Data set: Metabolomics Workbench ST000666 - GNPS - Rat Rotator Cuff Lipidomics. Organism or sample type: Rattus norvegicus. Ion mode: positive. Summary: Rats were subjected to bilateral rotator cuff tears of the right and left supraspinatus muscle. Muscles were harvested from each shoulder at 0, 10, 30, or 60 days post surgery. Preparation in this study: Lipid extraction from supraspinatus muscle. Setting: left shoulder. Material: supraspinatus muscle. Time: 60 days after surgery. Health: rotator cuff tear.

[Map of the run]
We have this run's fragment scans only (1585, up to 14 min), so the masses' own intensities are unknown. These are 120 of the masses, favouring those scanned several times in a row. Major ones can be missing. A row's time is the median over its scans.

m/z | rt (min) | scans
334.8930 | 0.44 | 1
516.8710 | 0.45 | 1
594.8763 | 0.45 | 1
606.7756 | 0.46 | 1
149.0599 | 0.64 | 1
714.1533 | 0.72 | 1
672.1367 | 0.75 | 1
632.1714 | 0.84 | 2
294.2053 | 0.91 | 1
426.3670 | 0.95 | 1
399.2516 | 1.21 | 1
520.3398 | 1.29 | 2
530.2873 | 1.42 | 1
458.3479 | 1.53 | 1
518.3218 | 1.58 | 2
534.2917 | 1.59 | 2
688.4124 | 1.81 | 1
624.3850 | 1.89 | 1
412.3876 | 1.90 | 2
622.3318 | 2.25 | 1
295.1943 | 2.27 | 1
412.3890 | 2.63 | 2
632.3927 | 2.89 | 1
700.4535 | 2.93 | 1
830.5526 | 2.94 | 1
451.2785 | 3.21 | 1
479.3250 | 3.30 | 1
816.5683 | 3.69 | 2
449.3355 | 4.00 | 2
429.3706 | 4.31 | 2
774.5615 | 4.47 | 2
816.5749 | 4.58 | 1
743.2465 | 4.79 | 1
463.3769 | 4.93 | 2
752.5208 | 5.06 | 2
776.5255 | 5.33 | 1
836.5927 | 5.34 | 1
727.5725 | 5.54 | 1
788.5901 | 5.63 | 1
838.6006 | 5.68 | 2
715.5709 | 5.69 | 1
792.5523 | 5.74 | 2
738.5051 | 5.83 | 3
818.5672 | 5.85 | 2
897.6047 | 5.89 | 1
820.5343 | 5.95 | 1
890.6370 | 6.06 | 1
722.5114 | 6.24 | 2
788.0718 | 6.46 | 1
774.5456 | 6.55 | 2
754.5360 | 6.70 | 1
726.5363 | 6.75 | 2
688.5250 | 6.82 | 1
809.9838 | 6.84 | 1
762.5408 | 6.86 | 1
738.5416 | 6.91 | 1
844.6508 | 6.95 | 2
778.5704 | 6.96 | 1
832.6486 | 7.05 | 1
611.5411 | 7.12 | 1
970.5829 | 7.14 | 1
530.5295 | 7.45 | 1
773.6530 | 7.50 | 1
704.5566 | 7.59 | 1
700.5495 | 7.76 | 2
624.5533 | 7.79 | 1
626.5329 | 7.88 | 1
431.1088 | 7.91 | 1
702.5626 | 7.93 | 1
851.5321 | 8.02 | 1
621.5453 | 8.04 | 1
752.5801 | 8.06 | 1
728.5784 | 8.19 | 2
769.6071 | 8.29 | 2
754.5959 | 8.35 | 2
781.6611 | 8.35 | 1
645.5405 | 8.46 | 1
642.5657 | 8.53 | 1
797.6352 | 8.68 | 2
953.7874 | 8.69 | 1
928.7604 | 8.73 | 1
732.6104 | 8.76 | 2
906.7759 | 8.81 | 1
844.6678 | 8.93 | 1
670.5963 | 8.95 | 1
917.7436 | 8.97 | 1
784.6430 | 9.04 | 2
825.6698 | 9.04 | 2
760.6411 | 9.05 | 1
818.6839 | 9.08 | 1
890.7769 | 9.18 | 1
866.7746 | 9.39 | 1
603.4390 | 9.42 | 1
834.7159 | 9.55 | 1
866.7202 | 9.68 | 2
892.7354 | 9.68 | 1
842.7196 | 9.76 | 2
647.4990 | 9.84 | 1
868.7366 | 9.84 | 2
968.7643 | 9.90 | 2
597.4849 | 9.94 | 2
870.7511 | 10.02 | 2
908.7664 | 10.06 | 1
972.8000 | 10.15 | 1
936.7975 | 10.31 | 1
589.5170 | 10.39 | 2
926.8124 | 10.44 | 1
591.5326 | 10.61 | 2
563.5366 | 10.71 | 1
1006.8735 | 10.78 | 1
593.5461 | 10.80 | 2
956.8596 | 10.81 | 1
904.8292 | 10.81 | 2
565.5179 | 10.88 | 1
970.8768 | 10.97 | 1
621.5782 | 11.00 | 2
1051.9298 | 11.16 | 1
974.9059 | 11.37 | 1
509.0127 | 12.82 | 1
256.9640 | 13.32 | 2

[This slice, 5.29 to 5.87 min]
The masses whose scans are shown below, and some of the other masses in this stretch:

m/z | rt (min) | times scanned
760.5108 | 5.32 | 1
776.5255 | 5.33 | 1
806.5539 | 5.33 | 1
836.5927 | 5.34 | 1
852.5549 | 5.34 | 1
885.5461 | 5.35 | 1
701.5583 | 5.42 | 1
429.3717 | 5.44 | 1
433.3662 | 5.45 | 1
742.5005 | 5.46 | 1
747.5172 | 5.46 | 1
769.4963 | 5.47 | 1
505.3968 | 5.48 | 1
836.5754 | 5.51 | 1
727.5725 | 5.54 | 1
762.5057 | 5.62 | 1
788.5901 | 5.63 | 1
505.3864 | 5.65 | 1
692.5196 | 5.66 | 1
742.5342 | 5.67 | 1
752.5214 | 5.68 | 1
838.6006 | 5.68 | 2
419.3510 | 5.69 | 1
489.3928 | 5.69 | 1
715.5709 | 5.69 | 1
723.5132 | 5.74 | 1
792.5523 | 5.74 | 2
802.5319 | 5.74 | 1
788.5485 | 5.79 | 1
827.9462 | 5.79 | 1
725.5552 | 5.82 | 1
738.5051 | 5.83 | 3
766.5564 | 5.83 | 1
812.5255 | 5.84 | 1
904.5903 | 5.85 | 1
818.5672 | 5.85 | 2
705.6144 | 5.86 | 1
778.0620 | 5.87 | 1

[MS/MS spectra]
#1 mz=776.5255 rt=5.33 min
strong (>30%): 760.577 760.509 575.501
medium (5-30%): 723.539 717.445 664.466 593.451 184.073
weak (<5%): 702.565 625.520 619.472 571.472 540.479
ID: Ion formula probably C44H75NO8P+. This scan alone may not settle the call. Estimated probability 0.57.
Assigned peaks:
m/z 760.509 C44H73O8P+•
m/z 717.445 C41H66O8P+ (loss of C3H9N)
m/z 664.466 C38H67NO6P+ (loss of C6H8O2)
m/z 575.501 C37H67O4+
m/z 540.479 C36H62NO2+
m/z 184.073 C5H15NO4P+

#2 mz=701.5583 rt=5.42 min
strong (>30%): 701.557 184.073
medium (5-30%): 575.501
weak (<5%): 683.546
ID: C39H78N2O6P+; most likely C39H77N2O6P as [M+H]+. No structure assigned. Estimated probability 0.88.
Assigned peaks:
m/z 701.557 C39H78N2O6P+ (precursor)
m/z 184.073 C5H15NO4P+

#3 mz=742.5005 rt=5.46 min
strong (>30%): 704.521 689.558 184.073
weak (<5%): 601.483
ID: Ion formula probably C40H73NO9P+. Much of the strong signal is not assigned to this ion.

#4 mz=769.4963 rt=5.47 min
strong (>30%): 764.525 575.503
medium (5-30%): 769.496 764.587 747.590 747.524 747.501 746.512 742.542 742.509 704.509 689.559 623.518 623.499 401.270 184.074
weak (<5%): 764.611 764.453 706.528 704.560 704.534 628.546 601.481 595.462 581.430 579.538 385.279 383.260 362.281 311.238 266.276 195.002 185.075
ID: Ion formula probably C40H75NaO10P+. Estimated probability 0.66. Likely class: Glycerophospholipids.
Assigned peaks:
m/z 769.496 C40H75NaO10P+ (precursor)
m/z 401.270 C25H37O4+

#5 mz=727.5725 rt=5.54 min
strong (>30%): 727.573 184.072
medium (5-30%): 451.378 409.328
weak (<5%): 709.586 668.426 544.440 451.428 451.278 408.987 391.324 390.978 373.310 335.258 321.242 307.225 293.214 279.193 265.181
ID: Fragments are those of a sphingomyelin. Mass fits SM 36:3;O2, C41H79N2O6P, as [M+H]+.
Assigned peaks:
m/z 727.573 C41H80N2O6P+ (precursor)
m/z 373.310 C25H41O2+
m/z 184.072 C5H15NO4P+

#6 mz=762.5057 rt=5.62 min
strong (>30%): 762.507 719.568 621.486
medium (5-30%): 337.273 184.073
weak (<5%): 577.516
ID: Ion formula probably C43H73NO8P+. This scan alone may not settle the call.

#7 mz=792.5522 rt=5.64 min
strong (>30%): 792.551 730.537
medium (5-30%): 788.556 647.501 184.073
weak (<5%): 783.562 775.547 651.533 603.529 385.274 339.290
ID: Ion formula probably C45H79NO8P+.

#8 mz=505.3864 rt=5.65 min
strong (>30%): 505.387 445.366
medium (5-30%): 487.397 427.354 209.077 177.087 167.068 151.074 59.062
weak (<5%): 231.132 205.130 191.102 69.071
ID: Ion formula probably C31H53O5+. This scan alone may not settle the call.

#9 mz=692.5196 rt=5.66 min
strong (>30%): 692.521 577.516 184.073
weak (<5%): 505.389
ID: Ion formula probably C37H75NO8P+. Estimated probability 0.82.
Assigned peaks:
m/z 692.521 C37H75NO8P+ (precursor)
m/z 184.073 C5H15NO4P+

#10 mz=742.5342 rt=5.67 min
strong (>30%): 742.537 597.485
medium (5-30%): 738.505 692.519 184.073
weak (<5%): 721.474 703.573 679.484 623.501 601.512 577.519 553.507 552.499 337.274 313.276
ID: Ion formula probably C41H77NO8P+. This scan alone may not settle the call. Estimated probability 0.78.
Assigned peaks:
m/z 742.537 C41H77NO8P+ (precursor)
m/z 692.519 C37H75NO8P+ (loss of C4H2)
m/z 623.501 C34H72O7P+ (loss of C7H5NO)
m/z 577.519 C37H69O4+ (loss of C4H8NO4P)
m/z 184.073 C5H15NO4P+

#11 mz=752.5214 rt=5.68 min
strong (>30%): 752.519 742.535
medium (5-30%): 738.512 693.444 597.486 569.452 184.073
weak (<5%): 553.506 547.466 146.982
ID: Ion formula probably C42H75NO8P+. This scan alone may not settle the call.

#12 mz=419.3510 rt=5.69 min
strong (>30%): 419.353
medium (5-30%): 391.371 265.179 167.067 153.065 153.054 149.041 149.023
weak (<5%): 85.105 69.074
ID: Ion formula probably C27H47O3+.

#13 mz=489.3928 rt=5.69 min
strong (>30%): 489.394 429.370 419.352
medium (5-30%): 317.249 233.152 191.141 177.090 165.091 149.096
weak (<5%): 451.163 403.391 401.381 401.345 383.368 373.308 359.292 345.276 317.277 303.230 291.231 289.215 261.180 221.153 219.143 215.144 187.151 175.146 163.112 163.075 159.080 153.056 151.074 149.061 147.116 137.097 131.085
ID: Composition C31H53O4+; not identified further. Estimated probability 0.98.
Assigned peaks:
m/z 489.394 C31H53O4+ (precursor)
m/z 429.370 C29H49O2+ (loss of C2H4O2)
m/z 419.352 C27H47O3+ (loss of C4H6O)
m/z 401.381 C28H49O+ (loss of C3H4O3)
m/z 383.368 C28H47+ (loss of C3H6O4)
m/z 317.249 C21H33O2+ (loss of C10H20O2)
m/z 289.215 C19H29O2+
m/z 233.152 C15H21O2+
m/z 177.090 C11H13O2+
m/z 165.091 C10H13O2+
m/z 153.056 C8H9O3+
m/z 149.096 C10H13O+
m/z 137.097 C9H13O+
m/z 131.085 C10H11+

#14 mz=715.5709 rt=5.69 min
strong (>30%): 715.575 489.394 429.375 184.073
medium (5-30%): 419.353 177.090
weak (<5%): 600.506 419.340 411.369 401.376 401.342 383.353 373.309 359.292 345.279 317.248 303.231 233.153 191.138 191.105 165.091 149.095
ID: Level 3: SM 35:2;O2 | C40H79N2O6P | [M+H]+.
Assigned peaks:
m/z 715.575 C40H80N2O6P+ (precursor)
m/z 419.353 C27H47O3+
m/z 345.279 C23H37O2+
m/z 184.073 C5H15NO4P+
m/z 177.090 C11H13O2+

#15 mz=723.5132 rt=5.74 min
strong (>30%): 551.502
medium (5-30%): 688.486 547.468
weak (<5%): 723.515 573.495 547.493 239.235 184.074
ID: Ion formula probably C38H76O10P+.
Assigned peaks:
m/z 723.515 C38H76O10P+ (precursor)
m/z 551.502 C35H67O4+ (loss of C3H9O6P)
m/z 547.493 C32H67O6+ (loss of C6H9O4P)
m/z 547.468 C35H63O4+

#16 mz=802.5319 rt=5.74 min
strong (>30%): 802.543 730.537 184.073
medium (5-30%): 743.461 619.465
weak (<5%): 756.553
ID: Ion formula probably C44H78NNaO8P+.

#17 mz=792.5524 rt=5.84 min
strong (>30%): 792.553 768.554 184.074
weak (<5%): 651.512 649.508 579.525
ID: Ion formula probably C45H79NO8P+.

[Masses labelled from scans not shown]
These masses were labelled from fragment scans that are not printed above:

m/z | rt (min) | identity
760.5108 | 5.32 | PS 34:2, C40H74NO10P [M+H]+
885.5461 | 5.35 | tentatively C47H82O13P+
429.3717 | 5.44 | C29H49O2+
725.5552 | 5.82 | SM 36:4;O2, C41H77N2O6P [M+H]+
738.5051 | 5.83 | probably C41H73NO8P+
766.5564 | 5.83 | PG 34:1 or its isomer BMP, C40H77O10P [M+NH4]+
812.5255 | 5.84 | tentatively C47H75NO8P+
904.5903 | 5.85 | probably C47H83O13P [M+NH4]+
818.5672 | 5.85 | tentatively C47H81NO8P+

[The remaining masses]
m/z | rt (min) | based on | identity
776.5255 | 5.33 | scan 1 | tentatively C44H75NO8P+
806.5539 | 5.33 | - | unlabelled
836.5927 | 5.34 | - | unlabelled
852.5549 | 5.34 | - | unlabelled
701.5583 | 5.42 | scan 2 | probably C39H77N2O6P [M+H]+
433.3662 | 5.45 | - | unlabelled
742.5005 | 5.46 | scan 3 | tentatively C40H73NO9P+ (the spectrum may be mixed)
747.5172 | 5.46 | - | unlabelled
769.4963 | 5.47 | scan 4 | tentatively C40H75NaO10P+
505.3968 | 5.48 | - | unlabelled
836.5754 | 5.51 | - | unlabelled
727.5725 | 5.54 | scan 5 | SM 36:3;O2, C41H79N2O6P [M+H]+
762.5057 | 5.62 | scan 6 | tentatively C43H73NO8P+
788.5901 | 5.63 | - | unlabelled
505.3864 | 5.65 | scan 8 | tentatively C31H53O5+
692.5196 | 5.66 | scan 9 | tentatively C37H75NO8P+
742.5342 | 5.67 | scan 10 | tentatively C41H77NO8P+
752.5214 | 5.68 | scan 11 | tentatively C42H75NO8P+
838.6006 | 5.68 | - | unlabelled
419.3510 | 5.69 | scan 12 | tentatively C27H47O3+
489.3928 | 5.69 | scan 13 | C31H53O4+
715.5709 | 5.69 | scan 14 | SM 35:2;O2, C40H79N2O6P [M+H]+
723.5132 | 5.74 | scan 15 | tentatively C38H76O10P+
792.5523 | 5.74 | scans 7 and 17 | tentatively C45H79NO8P+
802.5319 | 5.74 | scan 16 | tentatively C44H78NNaO8P+
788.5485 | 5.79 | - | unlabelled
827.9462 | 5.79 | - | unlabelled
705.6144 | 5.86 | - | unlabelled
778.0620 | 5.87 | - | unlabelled